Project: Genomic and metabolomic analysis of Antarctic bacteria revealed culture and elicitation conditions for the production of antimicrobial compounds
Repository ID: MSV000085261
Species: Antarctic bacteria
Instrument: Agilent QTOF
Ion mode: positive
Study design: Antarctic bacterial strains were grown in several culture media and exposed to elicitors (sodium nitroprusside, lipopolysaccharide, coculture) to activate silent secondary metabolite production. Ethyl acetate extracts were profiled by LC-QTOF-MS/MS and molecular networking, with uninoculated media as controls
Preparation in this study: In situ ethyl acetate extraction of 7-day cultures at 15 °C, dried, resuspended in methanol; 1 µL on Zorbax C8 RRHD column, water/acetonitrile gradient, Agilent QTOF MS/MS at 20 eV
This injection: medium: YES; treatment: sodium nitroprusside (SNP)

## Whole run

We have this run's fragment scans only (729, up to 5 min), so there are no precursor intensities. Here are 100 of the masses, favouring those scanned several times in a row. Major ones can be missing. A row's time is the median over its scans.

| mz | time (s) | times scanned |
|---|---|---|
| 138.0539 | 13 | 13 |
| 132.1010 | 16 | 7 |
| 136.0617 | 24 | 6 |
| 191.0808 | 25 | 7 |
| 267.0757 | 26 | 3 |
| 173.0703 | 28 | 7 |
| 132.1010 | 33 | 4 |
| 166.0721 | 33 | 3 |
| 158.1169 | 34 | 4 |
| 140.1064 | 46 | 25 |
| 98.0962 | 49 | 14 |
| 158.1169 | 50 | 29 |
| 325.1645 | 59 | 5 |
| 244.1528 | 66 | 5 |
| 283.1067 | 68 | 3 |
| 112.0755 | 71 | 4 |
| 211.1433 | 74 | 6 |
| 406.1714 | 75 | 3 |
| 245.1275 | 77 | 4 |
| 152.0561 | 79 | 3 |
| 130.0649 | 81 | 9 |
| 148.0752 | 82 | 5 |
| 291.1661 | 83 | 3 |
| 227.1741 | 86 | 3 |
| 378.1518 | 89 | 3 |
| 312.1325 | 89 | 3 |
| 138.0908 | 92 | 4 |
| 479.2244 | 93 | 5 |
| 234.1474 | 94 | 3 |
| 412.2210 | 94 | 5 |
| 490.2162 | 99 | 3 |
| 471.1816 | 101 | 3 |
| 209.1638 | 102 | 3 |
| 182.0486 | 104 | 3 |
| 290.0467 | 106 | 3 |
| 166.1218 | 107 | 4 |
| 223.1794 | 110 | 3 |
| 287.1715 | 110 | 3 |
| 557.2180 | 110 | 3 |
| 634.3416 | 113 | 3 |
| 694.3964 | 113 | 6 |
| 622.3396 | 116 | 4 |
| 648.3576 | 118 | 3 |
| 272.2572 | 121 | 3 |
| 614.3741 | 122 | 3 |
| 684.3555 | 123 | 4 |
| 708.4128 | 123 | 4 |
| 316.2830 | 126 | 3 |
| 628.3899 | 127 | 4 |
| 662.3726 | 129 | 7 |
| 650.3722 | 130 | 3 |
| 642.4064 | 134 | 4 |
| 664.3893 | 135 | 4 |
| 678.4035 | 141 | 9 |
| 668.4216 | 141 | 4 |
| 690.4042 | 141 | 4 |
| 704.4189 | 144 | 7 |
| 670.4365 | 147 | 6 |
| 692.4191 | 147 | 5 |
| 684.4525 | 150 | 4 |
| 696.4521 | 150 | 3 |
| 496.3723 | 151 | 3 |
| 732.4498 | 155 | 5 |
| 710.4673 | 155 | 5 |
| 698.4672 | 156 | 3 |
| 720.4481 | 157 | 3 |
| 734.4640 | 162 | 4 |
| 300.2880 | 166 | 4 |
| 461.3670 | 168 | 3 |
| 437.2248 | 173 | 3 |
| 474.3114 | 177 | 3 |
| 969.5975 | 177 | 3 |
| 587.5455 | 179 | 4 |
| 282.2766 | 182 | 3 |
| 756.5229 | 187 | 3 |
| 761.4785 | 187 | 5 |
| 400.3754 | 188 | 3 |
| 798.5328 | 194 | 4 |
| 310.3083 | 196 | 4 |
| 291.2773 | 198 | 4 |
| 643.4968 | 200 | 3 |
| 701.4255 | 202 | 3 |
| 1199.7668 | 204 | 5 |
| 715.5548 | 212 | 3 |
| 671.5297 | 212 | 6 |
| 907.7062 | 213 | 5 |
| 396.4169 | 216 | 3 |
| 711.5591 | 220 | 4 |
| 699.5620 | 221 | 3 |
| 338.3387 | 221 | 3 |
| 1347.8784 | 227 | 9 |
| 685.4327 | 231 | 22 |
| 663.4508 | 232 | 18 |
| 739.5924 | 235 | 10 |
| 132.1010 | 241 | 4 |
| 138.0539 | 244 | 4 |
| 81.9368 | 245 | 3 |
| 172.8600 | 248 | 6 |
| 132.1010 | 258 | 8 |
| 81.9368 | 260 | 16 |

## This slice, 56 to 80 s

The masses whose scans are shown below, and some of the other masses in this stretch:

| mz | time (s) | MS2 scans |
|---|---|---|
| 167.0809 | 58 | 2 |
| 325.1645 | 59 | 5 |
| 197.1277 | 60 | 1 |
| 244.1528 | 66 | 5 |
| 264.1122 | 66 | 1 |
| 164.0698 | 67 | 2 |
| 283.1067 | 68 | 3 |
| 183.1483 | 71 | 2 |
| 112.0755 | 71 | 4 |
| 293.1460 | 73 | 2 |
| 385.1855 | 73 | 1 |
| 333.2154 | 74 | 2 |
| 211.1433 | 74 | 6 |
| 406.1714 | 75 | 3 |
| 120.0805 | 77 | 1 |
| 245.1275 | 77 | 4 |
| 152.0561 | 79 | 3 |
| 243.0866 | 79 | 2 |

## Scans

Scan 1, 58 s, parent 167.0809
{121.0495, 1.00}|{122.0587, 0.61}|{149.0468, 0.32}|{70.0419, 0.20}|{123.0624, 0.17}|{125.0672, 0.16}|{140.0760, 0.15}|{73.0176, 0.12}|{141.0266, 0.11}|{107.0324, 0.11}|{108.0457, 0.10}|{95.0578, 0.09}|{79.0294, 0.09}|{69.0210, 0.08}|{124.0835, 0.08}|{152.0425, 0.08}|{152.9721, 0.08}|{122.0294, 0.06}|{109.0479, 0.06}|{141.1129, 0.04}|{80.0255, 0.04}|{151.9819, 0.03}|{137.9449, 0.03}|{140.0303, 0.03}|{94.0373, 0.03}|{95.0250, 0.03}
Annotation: Best ion formula, uncertain: C8H11N2O2+.

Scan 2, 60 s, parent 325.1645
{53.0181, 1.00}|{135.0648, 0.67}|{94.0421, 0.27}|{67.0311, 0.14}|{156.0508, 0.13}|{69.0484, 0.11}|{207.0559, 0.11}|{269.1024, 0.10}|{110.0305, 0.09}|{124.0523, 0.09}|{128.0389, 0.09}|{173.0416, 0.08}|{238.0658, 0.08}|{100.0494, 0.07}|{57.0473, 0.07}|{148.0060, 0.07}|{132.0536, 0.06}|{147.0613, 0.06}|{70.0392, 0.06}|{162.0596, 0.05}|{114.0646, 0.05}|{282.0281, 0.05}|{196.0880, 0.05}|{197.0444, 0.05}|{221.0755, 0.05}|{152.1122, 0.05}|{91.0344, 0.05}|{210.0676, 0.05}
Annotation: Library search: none. Formula: undetermined. Mass differences fit C4H8 to 269.1024. Small ions: 114.0646 C4H8N3O+.

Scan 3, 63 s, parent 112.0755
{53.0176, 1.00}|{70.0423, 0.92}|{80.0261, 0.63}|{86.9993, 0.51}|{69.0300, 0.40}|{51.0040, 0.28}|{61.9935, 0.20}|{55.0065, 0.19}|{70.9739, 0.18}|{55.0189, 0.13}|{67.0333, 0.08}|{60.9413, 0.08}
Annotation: Ion C6H10NO+, likely [M+H]+ of C6H9NO; structure open. Much of the strong signal is not assigned to this ion.

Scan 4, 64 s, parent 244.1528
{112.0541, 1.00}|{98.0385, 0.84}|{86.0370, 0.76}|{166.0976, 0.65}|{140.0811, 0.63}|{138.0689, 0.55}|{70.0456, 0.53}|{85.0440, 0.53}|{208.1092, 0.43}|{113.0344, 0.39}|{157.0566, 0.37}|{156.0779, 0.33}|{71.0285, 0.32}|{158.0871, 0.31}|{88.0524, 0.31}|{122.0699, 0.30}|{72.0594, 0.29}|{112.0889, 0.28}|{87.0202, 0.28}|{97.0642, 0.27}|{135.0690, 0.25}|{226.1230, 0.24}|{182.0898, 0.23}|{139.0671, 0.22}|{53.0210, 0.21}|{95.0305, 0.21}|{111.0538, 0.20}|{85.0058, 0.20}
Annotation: Best ion formula, uncertain: C12H22NO4+. This scan alone may not settle the call. Much of the strong signal is not assigned to this ion.

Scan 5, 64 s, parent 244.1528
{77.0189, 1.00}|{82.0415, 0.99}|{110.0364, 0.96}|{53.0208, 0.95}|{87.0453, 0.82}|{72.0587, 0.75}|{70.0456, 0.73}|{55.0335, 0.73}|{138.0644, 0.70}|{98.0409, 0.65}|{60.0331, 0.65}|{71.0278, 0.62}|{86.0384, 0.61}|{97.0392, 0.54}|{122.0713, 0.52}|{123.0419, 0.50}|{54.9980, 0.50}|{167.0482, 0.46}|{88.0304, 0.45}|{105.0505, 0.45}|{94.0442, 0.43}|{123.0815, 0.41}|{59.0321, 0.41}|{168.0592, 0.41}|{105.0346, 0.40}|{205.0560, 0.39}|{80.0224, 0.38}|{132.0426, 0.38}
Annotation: Best ion formula, uncertain: C12H22NO4+. This scan alone may not settle the call. Much of the strong signal is not assigned to this ion.

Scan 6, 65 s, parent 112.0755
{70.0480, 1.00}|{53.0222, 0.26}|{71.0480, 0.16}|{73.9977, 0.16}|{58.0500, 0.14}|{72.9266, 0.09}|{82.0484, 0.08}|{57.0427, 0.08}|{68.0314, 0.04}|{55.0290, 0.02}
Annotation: Best ion formula, uncertain: C6H10NO+. Much of the strong signal is not assigned to this ion.

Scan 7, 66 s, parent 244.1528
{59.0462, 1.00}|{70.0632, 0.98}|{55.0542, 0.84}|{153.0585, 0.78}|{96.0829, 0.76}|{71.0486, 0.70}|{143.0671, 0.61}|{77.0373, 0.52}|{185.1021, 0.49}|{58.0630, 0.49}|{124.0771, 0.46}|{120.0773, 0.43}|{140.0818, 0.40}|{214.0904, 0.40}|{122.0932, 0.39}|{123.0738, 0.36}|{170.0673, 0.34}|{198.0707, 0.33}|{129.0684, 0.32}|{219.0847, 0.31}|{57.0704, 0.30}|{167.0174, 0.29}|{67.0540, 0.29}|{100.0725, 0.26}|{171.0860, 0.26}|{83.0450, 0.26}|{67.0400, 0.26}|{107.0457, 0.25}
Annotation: Best ion formula, uncertain: C12H22NO4+. Much of the strong signal is not assigned to this ion.

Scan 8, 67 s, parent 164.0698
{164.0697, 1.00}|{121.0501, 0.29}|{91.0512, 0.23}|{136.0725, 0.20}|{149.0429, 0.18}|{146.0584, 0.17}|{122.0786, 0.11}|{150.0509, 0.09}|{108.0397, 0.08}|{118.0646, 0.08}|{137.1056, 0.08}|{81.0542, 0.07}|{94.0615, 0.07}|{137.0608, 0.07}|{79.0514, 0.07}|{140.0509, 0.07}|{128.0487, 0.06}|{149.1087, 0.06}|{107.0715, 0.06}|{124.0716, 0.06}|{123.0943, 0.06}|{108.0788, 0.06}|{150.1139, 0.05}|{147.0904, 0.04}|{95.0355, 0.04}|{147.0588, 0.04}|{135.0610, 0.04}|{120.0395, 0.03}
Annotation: Composition C9H10NO2+; not identified further.

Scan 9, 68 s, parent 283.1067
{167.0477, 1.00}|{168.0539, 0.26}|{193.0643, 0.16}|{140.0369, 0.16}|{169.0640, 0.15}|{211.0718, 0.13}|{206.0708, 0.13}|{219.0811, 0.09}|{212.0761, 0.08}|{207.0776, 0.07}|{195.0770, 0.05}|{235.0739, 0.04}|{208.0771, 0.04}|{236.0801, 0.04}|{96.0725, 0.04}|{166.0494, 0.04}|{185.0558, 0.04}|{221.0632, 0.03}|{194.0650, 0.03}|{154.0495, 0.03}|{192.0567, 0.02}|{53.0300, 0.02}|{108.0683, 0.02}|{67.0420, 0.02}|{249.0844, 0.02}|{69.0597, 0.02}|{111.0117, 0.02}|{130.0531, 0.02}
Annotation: Ion C16H15N2O3+, likely [M+H]+ of C16H14N2O3; structure open. Confidence 0.75. Class: Harmala alkaloids. This scan alone may not settle the call.
Assigned peaks: 167.0477 C12H7O+ | 169.0640 C12H9O+ | 193.0643 C14H9O+ | 195.0770 C9H11N2O3+ | 207.0776 C10H11N2O3+ | 208.0771 C14H10NO+

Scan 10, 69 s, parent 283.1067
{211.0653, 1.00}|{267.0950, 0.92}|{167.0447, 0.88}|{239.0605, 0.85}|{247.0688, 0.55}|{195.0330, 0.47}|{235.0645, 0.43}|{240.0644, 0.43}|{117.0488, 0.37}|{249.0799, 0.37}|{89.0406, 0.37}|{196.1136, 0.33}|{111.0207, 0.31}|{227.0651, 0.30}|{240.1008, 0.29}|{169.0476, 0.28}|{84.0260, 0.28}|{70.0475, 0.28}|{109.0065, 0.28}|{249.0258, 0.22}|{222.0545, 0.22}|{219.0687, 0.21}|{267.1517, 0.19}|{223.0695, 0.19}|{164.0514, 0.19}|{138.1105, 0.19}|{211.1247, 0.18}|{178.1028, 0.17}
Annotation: Composition C16H15N2O3+; not identified further. This scan alone may not settle the call. Much of the strong signal is not assigned to this ion.

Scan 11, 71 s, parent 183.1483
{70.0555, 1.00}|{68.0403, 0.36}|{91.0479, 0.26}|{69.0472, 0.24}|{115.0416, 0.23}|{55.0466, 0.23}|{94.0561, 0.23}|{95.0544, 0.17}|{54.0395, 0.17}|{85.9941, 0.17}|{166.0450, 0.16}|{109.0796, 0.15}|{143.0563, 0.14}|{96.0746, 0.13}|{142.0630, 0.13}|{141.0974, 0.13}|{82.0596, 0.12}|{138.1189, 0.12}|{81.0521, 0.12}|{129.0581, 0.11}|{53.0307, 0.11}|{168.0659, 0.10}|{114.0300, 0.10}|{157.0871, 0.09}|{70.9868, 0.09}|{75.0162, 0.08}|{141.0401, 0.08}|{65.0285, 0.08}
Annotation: Composition C10H19N2O+; not identified further. This scan alone may not settle the call. Much of the strong signal is not assigned to this ion.

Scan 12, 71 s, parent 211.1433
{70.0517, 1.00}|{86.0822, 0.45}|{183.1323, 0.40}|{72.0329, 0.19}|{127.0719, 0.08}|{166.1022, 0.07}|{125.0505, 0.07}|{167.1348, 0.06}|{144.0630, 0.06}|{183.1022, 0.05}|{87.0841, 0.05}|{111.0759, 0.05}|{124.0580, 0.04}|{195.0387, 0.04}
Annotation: Ion C11H19N2O2+, likely [M+H]+ of C11H18N2O2; structure open. This scan alone may not settle the call. Confidence 0.81.

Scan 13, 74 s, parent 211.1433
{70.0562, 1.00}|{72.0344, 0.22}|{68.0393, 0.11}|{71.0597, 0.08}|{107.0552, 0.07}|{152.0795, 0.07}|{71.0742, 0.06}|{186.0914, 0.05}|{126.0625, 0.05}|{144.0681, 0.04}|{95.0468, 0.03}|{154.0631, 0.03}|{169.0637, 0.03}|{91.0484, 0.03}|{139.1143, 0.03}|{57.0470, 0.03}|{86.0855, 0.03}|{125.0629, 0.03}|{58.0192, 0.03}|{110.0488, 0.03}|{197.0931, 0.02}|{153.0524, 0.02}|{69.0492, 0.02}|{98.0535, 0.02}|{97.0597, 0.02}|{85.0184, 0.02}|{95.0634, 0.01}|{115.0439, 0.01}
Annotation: Best ion formula, uncertain: C11H19N2O2+. This scan alone may not settle the call. Much of the strong signal is not assigned to this ion.

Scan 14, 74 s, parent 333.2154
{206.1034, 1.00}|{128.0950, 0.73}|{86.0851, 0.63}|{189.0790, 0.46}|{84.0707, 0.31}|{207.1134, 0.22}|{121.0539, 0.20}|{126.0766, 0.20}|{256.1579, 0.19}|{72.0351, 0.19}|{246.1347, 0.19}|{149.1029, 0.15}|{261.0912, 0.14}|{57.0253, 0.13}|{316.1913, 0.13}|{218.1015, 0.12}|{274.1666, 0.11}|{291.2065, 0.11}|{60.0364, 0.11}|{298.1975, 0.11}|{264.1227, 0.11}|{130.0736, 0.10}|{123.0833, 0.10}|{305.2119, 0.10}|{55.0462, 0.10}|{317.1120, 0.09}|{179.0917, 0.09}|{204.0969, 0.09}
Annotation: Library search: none. Formula candidates: C19H29N2O3+, score 0.75. The first would be C19H28N2O3 as [M+H]+. Assuming C19H29N2O3+: fragment formulas: 316.1913 C19H26NO3+, 291.2065 C17H27N2O2+, 207.1134 C11H15N2O2+. Mass differences fit NH3 to 316.1913, C2H2O to 291.2065.

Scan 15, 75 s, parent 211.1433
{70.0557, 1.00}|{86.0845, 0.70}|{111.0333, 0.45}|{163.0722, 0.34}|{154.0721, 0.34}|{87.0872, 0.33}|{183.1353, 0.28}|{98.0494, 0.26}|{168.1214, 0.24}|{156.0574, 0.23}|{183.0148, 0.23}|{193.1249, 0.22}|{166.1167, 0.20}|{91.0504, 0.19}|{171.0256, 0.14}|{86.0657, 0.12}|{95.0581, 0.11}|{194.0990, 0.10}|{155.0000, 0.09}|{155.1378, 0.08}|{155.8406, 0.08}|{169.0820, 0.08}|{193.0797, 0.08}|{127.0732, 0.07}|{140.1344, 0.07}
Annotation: Best ion formula, uncertain: C11H19N2O2+.

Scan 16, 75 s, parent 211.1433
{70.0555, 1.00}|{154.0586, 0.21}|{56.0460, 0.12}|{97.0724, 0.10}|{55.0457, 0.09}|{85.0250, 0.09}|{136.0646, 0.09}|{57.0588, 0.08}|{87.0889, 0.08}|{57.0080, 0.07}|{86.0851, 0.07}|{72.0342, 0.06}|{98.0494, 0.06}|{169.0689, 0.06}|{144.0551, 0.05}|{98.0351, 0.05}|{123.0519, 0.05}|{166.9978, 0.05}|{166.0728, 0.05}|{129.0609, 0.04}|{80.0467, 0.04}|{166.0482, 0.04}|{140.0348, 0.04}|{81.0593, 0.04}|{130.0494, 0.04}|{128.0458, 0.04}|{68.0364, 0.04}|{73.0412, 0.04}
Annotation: Best ion formula, uncertain: C11H19N2O2+. This scan alone may not settle the call. Much of the strong signal is not assigned to this ion.

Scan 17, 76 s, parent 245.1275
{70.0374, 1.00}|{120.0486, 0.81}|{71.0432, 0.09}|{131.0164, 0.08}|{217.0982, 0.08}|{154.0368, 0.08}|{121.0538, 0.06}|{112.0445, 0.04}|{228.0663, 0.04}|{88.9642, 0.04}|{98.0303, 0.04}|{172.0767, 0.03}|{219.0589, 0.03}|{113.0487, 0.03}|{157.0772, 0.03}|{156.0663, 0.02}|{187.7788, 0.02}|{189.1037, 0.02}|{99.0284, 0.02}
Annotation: Best ion formula, uncertain: C14H17N2O2+. This scan alone may not settle the call.

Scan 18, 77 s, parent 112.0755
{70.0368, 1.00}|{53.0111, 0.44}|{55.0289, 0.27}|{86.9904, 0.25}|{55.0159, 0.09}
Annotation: Best ion formula, uncertain: C6H10NO+. Much of the strong signal is not assigned to this ion.

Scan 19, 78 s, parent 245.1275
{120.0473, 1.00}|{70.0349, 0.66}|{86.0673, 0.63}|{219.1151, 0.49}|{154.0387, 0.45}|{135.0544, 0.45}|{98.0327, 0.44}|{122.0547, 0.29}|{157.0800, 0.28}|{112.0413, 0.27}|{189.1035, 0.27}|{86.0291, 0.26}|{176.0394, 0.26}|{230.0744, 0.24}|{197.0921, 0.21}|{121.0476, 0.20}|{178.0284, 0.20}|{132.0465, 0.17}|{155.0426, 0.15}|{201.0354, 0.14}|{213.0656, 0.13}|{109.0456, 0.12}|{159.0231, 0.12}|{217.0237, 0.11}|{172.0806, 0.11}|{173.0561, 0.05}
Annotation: Best ion formula, uncertain: C14H17N2O2+. This scan alone may not settle the call. Much of the strong signal is not assigned to this ion.

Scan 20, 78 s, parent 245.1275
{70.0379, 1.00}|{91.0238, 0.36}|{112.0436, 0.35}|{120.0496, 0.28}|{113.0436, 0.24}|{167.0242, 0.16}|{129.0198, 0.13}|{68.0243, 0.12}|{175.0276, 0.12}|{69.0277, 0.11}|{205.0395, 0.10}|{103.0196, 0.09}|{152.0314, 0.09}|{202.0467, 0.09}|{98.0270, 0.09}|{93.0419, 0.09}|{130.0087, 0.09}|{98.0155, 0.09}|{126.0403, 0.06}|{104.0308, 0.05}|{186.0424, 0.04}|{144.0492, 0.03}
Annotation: Best ion formula, uncertain: C14H17N2O2+. This scan alone may not settle the call. Much of the strong signal is not assigned to this ion.

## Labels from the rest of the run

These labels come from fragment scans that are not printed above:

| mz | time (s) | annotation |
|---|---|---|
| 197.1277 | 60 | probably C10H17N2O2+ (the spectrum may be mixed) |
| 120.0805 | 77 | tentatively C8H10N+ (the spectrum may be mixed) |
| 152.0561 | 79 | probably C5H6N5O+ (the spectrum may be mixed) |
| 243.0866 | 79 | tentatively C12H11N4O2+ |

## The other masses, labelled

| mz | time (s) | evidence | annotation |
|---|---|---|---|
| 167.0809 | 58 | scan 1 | tentatively C8H11N2O2+ |
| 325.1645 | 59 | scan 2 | not assigned |
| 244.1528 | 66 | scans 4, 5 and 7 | tentatively C12H22NO4+ (the spectrum may be mixed) |
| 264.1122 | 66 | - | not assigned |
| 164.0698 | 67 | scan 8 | probably C9H10NO2+ |
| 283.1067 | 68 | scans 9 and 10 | probably C16H14N2O3 [M+H]+ |
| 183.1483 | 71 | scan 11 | probably C10H19N2O+ (the spectrum may be mixed) |
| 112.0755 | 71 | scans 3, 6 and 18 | probably C6H9NO [M+H]+ (the spectrum may be mixed) |
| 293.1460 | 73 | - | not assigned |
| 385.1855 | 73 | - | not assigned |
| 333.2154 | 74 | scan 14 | not assigned |
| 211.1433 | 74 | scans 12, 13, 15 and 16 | probably C11H18N2O2 [M+H]+ |
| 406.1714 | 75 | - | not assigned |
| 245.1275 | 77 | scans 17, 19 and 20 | tentatively C14H17N2O2+ |